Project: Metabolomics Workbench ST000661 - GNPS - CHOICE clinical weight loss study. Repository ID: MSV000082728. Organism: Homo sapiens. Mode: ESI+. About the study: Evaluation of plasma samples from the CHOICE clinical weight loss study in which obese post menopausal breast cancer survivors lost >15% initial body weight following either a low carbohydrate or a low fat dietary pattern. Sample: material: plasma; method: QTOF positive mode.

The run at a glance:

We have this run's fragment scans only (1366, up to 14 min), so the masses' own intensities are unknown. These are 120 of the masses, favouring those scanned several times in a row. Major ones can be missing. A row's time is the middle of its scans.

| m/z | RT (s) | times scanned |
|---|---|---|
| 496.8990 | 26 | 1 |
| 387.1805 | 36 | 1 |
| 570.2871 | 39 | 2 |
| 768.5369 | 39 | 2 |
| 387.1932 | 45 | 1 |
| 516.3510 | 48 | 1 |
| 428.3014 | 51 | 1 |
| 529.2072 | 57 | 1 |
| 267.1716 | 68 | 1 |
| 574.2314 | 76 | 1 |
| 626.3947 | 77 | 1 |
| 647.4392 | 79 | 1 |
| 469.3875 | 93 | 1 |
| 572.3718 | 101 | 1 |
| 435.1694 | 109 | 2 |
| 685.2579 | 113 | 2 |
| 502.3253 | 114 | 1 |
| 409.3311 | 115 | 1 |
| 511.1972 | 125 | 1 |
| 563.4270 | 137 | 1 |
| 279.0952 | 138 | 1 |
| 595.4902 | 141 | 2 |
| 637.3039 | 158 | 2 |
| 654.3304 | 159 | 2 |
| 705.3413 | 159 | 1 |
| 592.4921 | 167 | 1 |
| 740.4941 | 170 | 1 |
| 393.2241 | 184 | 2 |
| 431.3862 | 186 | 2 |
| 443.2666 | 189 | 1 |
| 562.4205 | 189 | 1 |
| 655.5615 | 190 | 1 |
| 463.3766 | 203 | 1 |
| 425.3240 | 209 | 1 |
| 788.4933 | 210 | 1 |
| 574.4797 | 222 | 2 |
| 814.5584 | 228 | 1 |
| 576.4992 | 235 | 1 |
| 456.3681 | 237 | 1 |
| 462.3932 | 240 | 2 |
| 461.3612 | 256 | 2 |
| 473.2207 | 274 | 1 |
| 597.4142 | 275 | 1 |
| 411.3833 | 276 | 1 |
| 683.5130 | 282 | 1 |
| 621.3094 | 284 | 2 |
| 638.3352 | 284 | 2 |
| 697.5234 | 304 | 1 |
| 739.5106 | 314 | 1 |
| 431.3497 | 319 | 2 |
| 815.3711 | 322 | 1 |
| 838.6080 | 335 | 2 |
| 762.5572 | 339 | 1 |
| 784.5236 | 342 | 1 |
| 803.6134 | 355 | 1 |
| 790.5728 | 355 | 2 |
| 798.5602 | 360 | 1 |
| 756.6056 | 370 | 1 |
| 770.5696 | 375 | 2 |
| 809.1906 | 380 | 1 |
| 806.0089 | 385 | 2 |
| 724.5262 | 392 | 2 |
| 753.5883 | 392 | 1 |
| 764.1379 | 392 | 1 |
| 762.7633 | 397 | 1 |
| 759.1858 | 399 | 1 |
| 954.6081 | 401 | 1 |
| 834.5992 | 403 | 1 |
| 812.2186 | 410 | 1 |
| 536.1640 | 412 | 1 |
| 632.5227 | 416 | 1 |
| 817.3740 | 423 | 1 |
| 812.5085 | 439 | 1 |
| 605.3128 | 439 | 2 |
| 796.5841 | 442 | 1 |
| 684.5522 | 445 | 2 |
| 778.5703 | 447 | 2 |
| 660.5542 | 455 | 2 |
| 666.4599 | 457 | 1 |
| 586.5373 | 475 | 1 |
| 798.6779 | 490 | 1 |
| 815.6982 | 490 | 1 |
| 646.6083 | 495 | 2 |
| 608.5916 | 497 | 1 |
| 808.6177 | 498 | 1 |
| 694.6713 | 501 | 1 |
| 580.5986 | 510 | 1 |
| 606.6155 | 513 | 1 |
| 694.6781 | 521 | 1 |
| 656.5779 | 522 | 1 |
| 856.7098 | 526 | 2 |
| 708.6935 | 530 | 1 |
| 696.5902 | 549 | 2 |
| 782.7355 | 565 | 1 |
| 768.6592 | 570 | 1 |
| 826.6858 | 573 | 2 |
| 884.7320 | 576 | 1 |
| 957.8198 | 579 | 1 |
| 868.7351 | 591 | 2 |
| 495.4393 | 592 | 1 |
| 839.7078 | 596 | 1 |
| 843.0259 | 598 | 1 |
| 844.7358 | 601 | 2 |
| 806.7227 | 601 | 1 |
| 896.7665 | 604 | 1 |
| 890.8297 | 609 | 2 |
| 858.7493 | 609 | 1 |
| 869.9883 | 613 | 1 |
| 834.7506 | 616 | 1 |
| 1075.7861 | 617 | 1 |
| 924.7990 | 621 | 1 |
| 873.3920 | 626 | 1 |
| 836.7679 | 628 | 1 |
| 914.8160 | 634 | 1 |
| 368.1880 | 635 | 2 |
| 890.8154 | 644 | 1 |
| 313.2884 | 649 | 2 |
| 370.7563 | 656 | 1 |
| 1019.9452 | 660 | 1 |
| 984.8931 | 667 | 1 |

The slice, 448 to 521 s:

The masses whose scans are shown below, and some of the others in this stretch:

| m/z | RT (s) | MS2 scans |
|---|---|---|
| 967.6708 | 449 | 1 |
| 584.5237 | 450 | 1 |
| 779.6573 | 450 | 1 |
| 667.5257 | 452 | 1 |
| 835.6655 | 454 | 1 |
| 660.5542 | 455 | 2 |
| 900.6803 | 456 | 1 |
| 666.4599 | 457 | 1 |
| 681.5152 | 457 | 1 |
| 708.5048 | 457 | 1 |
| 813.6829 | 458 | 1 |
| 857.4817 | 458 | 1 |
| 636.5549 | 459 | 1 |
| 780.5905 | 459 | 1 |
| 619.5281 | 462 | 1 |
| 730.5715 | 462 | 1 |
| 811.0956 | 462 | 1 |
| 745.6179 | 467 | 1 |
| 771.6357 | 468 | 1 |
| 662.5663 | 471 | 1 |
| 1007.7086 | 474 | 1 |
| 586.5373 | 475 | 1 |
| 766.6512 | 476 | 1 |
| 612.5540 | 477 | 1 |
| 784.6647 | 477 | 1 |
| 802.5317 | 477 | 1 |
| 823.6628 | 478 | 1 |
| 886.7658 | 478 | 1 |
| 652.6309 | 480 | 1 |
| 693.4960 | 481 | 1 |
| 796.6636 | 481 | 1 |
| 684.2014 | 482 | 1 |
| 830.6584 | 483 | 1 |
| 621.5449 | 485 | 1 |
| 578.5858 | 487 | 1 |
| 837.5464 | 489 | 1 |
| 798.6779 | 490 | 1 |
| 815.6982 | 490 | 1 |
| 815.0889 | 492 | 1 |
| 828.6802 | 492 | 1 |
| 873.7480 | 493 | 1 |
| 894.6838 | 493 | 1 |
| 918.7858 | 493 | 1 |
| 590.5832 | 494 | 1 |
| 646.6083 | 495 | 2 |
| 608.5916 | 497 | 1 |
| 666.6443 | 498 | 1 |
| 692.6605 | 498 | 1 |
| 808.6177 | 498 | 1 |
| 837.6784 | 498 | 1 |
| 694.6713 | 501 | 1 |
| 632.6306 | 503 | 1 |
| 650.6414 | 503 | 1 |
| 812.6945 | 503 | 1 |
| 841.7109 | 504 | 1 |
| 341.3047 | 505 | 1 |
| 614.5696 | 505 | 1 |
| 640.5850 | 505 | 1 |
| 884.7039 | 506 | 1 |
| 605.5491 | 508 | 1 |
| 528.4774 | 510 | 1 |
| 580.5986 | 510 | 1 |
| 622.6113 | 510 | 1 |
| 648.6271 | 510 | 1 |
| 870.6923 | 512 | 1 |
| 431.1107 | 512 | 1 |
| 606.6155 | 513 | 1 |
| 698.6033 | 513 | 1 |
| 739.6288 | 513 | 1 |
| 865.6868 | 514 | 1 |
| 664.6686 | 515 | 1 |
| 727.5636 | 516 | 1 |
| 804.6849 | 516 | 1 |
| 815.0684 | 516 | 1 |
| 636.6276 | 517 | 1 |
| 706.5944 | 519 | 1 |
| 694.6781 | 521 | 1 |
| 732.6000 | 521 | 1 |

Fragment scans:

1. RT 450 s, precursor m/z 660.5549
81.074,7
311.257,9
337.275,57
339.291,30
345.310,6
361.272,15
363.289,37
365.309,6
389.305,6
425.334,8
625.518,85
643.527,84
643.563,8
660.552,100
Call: Formula only (level 4): ion C41H74NO5+; adduct uncertain.
Fragment ions: m/z 311.257 C19H35O3+; m/z 337.275 C21H37O3+; m/z 363.289 C23H39O3+; m/z 389.305 C25H41O3+; m/z 625.518 C41H69O4+ (loss of H2O + NH3); m/z 643.527 C41H71O5+ (loss of NH3); m/z 660.552 C41H74NO5+ (precursor)

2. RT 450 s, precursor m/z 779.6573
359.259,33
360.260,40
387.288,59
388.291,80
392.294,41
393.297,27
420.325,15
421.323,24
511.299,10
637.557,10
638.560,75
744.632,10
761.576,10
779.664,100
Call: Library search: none. No formula scored well.

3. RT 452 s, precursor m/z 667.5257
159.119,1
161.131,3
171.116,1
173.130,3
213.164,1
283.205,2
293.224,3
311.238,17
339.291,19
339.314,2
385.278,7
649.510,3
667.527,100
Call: Best ion formula, uncertain: C41H72NaO5+. The call may need more than this one scan.
Fragment ions: m/z 213.164 C16H21+; m/z 283.205 C20H27O+; m/z 311.238 C22H31O+; m/z 339.291 C21H39O3+; m/z 667.527 C41H72NaO5+ (precursor)

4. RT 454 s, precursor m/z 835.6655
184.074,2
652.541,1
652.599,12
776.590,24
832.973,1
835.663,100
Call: Lipid SM 42:2;O2 (C47H93N2O6P, [M+Na]+); chains and positions are not fixed.
Fragment ions: m/z 652.599 C42H79NNaO2+; m/z 776.590 C44H84NNaO6P+ (loss of C3H9N); m/z 835.663 C47H93N2NaO6P+ (precursor)

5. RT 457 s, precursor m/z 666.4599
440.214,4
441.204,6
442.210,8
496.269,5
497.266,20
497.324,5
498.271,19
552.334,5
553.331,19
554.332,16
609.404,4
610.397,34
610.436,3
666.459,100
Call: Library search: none. Tentative formulas, best first: C34H68NO9S+, score 0.18. Losses from the precursor: C4H8 to 610.397.

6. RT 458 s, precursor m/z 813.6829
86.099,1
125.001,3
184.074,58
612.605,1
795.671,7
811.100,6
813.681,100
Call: Elutes with scan 4, and together they fit one molecule, C47H93N2O6P, as [M+Na]+ there and [M+H]+ here. SM 42:2;O2, C47H93N2O6P, [M+H]+; sphingomyelin by its class-specific fragments. Sum composition; the individual chains are not resolved.
Fragment ions: m/z 184.074 C5H15NO4P+; m/z 795.671 C47H92N2O5P+ (loss of H2O); m/z 813.681 C47H94N2O6P+ (precursor)

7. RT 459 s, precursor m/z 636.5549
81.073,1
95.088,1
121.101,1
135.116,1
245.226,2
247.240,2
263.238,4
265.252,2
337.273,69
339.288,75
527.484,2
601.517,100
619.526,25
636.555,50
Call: diacylglycerol; DG 18:1_18:2; C39H70O5; [M+NH4]+. Chain lengths come from the fragments; sn-positions and double-bond positions are open.
Fragment ions: m/z 263.238 C18H31O+; m/z 337.273 C21H37O3+; m/z 339.288 C21H39O3+; m/z 601.517 C39H69O4+ (loss of H2O + NH3); m/z 636.555 C39H74NO5+ (precursor)

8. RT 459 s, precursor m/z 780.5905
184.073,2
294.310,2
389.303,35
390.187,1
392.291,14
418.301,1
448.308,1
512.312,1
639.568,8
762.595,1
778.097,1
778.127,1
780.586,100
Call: Ion formula C45H83NO7P+; adduct and structure open. Likely class: Glycerophospholipids.
Fragment ions: m/z 184.073 C5H15NO4P+; m/z 389.303 C25H41O3+; m/z 392.291 C20H43NO4P+; m/z 639.568 C43H75O3+; m/z 780.586 C45H83NO7P+ (precursor)

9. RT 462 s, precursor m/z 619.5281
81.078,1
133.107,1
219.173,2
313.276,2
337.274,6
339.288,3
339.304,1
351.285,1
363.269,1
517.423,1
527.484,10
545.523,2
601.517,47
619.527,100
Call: Comes out with scan 7, and the two masses fit one molecule, C39H70O5, as [M+NH4]+ there and [M+H]+ here. So this ion is probably C39H71O5+.
Fragment ions: m/z 337.274 C21H37O3+; m/z 339.288 C21H39O3+; m/z 527.484 C36H63O2+ (loss of C3H8O3); m/z 601.517 C39H69O4+ (loss of H2O); m/z 619.527 C39H71O5+ (precursor)

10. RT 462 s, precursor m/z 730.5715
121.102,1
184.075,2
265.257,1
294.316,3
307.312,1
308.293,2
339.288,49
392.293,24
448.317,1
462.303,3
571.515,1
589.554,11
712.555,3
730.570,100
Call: Level 3: C41H80NO7P | [M+H]+ | PE O-36:2 or isomer. Only the total of carbons and double bonds is known. Class: ether phosphatidylethanolamine.
Fragment ions: m/z 184.075 C12H10NO+; m/z 294.316 C20H40N+; m/z 339.288 C21H39O3+; m/z 392.293 C20H43NO4P+; m/z 448.317 C23H47NO5P+; m/z 730.570 C41H81NO7P+ (precursor)

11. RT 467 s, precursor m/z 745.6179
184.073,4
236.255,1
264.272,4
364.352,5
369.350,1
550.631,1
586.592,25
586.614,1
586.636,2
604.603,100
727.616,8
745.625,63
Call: C42H86N2O6P+; most likely C42H85N2O6P as [M+H]+. No structure assigned. Likely class: Organic phosphoric acids and derivatives.
Fragment ions: m/z 184.073 C5H15NO4P+; m/z 586.592 C40H76NO+; m/z 604.603 C40H78NO2+; m/z 727.616 C42H84N2O5P+ (loss of H2O); m/z 745.625 C42H86N2O6P+ (precursor)

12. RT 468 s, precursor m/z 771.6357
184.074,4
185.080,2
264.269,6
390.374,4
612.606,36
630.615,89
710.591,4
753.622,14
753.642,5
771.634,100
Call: C44H88N2O6P+; most likely C44H87N2O6P as [M+H]+. No structure assigned. Likely class: Organic phosphoric acids and derivatives.
Fragment ions: m/z 184.074 C5H15NO4P+; m/z 264.269 C18H34N+; m/z 390.374 C26H48NO+; m/z 630.615 C42H80NO2+; m/z 771.634 C44H88N2O6P+ (precursor)

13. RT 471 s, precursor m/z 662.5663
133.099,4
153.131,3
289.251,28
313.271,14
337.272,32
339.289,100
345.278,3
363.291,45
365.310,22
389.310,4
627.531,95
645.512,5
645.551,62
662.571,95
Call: Lipid: DG 18:1_20:3 (C41H72O5, [M+NH4]+). Double-bond positions are not determined.
Fragment ions: m/z 289.251 C20H33O+; m/z 337.272 C21H37O3+; m/z 339.289 C21H39O3+; m/z 363.291 C23H39O3+; m/z 662.571 C41H76NO5+ (precursor)

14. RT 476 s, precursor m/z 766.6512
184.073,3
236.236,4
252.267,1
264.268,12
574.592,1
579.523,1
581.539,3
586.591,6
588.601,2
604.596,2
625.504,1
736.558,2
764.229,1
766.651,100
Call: Ion formula C46H88NO7+; adduct and structure open.
Fragment ions: m/z 252.267 C17H34N+; m/z 264.268 C18H34N+; m/z 574.592 C39H76NO+; m/z 586.591 C40H76NO+; m/z 604.596 C44H76+•; m/z 625.504 C37H69O7+; m/z 766.651 C46H88NO7+ (precursor)

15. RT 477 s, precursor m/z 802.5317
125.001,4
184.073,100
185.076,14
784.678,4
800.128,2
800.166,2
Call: Level 3: PC 38:8 | C46H76NO8P | [M+H]+. Only the total of carbons and double bonds is known.
Fragment ions: m/z 184.073 C5H15NO4P+

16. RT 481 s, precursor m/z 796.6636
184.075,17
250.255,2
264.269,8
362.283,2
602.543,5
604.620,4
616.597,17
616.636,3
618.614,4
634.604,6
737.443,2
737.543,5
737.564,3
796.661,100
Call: Lipid: HexCer 18:1;O2/23:1 (C47H89NO8, [M+H]+). Double-bond positions are not determined.
Fragment ions: m/z 264.269 C18H34N+; m/z 362.283 C26H36N+; m/z 616.597 C45H76+•; m/z 616.636 C42H82NO+; m/z 634.604 C45H78O+•; m/z 796.661 C47H90NO8+ (precursor)

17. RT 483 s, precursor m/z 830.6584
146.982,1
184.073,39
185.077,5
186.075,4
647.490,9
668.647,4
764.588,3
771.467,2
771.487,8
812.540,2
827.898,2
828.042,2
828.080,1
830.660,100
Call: C47H93NO8P+; most likely C47H92NO8P as [M+H]+. No structure assigned. Likely class: Glycerophospholipids.
Fragment ions: m/z 184.073 C5H15NO4P+; m/z 830.660 C47H93NO8P+ (precursor)

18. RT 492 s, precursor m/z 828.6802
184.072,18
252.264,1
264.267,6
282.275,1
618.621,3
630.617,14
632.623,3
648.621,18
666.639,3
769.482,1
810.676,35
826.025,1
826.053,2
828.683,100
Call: Lipid: PC O-40:2 (C48H94NO7P, [M+H]+). Sum composition; the individual chains are not resolved.
Fragment ions: m/z 618.621 C41H80NO2+; m/z 630.617 C42H80NO2+; m/z 666.639 C42H84NO4+; m/z 810.676 C48H93NO6P+ (loss of H2O); m/z 828.683 C48H95NO7P+ (precursor)

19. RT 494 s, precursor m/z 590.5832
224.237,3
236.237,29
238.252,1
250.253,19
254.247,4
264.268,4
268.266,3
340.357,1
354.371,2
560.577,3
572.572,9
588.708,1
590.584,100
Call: Ion formula C39H76NO2+; adduct and structure open. Likely class: Sphingolipids.
Fragment ions: m/z 224.237 C15H30N+; m/z 236.237 C16H30N+; m/z 250.253 C17H32N+; m/z 254.247 C16H32NO+; m/z 264.268 C18H34N+; m/z 560.577 C38H74NO+ (loss of CH2O); m/z 590.584 C39H76NO2+ (precursor)

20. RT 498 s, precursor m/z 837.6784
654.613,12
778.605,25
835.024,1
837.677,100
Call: Lipid SM 42:1;O2 (C47H95N2O6P, [M+Na]+); chains and positions are not fixed.
Fragment ions: m/z 778.605 C44H86NNaO6P+ (loss of C3H9N); m/z 837.677 C47H95N2NaO6P+ (precursor)

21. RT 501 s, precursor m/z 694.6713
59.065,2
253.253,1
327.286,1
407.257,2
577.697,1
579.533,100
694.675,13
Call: Likely inorganic or metal-containing ion.

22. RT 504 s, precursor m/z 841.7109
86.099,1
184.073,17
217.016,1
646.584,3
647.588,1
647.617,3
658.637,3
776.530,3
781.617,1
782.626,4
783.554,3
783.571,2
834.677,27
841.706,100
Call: Fragments are those of a sphingomyelin. Mass fits SM 44:2;O2, C49H97N2O6P, as [M+H]+. Sum composition; the individual chains are not resolved.
Fragment ions: m/z 184.073 C5H15NO4P+; m/z 841.706 C49H98N2O6P+ (precursor)

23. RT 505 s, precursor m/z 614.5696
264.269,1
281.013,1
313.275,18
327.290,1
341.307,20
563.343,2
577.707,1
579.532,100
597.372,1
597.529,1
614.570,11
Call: Tentative: DG 16:0_18:0 (C37H72O5, [M+NH4]+). Branching and the place of the chain on the backbone are not determined. Compound class: diacylglycerol.
Fragment ions: m/z 313.275 C19H37O3+; m/z 327.290 C20H39O3+; m/z 341.307 C21H41O3+; m/z 579.532 C37H71O4+ (loss of H2O + NH3); m/z 614.570 C37H76NO5+ (precursor)

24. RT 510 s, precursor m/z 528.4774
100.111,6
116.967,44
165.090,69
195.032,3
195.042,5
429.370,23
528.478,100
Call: Best ion formula, uncertain: C35H62NO2+. A better scan would help confirm this.
Fragment ions: m/z 100.111 C6H14N+; m/z 165.090 C10H13O2+; m/z 528.478 C35H62NO2+ (precursor)

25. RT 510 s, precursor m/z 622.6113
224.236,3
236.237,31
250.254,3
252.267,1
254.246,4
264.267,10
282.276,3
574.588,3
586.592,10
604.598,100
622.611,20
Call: Ion formula C40H80NO3+; adduct and structure open. A better scan would help confirm this.

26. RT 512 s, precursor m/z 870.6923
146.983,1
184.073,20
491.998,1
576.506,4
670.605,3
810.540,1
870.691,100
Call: C50H97NO8P+; most likely C50H96NO8P as [M+H]+. No structure assigned. Likely class: Glycerophospholipids.
Fragment ions: m/z 184.073 C5H15NO4P+; m/z 870.691 C50H97NO8P+ (precursor)

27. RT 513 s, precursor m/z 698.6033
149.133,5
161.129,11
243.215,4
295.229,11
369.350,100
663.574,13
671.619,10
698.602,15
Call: C45H80NO4+; most likely C45H76O4 as [M+NH4]+. No structure assigned. Likely class: Steroids and steroid derivatives.
Fragment ions: m/z 149.133 C11H17+; m/z 295.229 C21H29N+•; m/z 369.350 C27H45+; m/z 663.574 C45H75O3+ (loss of H2O + NH3); m/z 698.602 C45H80NO4+ (precursor)

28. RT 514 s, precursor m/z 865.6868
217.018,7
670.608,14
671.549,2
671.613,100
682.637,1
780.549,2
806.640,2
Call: Best ion formula, uncertain: C53H94NaO7+.
Fragment ions: m/z 671.613 C46H80NaO+

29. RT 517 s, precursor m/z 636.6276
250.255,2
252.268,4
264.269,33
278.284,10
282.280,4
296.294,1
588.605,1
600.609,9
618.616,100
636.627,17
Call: [M+H]+ of Cer 41:1;O2, C41H81NO3 (rule-based lipid annotation). Sum composition; the individual chains are not resolved.
Fragment ions: m/z 264.269 C18H34N+; m/z 278.284 C19H36N+; m/z 282.280 C18H36NO+; m/z 600.609 C41H78NO+ (loss of 2 H2O); m/z 618.616 C41H80NO2+ (loss of H2O); m/z 636.627 C41H82NO3+ (precursor)

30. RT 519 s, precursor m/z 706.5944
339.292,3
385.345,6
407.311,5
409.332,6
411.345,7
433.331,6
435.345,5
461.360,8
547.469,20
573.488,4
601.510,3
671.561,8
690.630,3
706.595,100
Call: triacylglycerol; TG 40:3; C43H76O6; [M+NH4]+.
Fragment ions: m/z 339.292 C24H37N+•; m/z 385.345 C27H45O+; m/z 409.332 C25H45O4+; m/z 411.345 C25H47O4+; m/z 433.331 C27H45O4+; m/z 573.488 C37H65O4+; m/z 671.561 C43H75O5+ (loss of H2O + NH3); m/z 706.595 C43H80NO6+ (precursor)

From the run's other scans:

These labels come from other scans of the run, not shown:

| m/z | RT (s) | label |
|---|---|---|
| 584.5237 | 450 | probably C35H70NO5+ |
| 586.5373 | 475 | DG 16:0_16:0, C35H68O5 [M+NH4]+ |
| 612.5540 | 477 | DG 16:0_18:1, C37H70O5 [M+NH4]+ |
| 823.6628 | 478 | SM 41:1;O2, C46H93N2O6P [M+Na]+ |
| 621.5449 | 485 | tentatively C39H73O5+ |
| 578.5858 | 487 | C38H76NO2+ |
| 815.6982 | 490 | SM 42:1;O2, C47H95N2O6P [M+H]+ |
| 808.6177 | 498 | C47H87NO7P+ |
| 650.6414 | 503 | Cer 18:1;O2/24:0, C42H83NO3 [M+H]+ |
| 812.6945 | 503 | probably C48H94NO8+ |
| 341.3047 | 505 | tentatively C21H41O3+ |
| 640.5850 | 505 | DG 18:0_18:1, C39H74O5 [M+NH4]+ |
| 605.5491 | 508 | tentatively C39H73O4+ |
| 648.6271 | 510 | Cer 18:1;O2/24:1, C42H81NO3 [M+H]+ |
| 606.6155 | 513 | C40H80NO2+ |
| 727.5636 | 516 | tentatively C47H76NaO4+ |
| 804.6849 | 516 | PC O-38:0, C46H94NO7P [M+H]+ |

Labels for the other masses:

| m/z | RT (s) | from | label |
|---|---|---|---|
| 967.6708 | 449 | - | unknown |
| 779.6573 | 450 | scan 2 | unknown |
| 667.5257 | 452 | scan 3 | tentatively C41H72NaO5+ |
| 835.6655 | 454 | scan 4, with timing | probably [M+Na]+ of the molecule that gives 813.6829 (SM 42:2;O2) |
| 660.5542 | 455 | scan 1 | C41H74NO5+ |
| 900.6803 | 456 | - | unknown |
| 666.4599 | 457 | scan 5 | unknown |
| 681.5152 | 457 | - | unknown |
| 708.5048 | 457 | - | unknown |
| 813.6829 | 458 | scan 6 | SM 42:2;O2, C47H93N2O6P [M+H]+ |
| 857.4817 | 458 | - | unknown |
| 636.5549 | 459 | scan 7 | DG 18:1_18:2, C39H70O5 [M+NH4]+ |
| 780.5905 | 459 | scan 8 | C45H83NO7P+ |
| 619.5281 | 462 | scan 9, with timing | probably [M+H]+ of the molecule that gives 636.5549 (DG 18:1_18:2) |
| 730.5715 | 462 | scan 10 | tentatively PE O-36:2 or an isomer, C41H80NO7P [M+H]+ |
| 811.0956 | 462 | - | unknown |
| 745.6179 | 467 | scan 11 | probably C42H85N2O6P [M+H]+ |
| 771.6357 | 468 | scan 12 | probably C44H87N2O6P [M+H]+ |
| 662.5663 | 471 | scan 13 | DG 18:1_20:3, C41H72O5 [M+NH4]+ |
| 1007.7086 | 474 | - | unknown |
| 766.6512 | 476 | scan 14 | C46H88NO7+ |
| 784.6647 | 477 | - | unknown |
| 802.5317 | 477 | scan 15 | PC 38:8, C46H76NO8P [M+H]+ |
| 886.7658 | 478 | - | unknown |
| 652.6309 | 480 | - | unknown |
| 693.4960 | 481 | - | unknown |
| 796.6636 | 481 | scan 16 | HexCer 18:1;O2/23:1, C47H89NO8 [M+H]+ |
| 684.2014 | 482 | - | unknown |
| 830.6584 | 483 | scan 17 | probably C47H92NO8P [M+H]+ |
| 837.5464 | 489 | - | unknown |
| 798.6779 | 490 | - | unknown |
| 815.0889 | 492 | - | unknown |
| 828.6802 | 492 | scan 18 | PC O-40:2, C48H94NO7P [M+H]+ |
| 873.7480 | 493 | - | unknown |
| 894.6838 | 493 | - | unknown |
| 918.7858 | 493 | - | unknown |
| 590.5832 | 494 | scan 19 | C39H76NO2+ |
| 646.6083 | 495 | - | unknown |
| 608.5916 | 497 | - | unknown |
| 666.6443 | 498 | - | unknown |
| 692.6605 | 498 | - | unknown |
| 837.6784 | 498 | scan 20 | SM 42:1;O2, C47H95N2O6P [M+Na]+ |
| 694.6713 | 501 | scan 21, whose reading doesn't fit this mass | unknown |
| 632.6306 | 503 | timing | probably [M+H-H2O]+ of the molecule that gives 650.6414 (Cer 18:1;O2/24:0) |
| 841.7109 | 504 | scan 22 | SM 44:2;O2, C49H97N2O6P [M+H]+ |
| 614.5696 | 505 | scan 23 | tentatively DG 16:0_18:0 or an isomer, C37H72O5 [M+NH4]+ |
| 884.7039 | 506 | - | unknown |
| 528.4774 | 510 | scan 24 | tentatively C35H62NO2+ |
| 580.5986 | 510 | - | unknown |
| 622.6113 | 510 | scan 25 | probably C40H80NO3+ |
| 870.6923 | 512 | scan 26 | probably C50H96NO8P [M+H]+ |
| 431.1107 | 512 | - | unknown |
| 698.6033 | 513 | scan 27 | probably C45H76O4 [M+NH4]+ |
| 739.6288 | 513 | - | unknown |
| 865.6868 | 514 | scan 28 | tentatively C53H94NaO7+ |
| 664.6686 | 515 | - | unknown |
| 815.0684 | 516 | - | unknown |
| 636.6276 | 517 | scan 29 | Cer 41:1;O2, C41H81NO3 [M+H]+ |
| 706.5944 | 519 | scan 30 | TG 40:3, C43H76O6 [M+NH4]+ |
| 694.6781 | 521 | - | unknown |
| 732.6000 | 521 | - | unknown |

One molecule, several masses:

- At 458 s, 2 masses probably come from one molecule, SM 42:2;O2 (C47H93N2O6P): 813.6829 [M+H]+ and 835.6655 [M+Na]+.
- At 459 s, 2 masses probably come from one molecule, DG 18:1_18:2 (C39H70O5): 636.5549 [M+NH4]+ and 619.5281 [M+H]+.
- At 503 s, 2 masses probably come from one molecule, Cer 18:1;O2/24:0 (C42H83NO3): 650.6414 [M+H]+ and 632.6306 [M+H-H2O]+.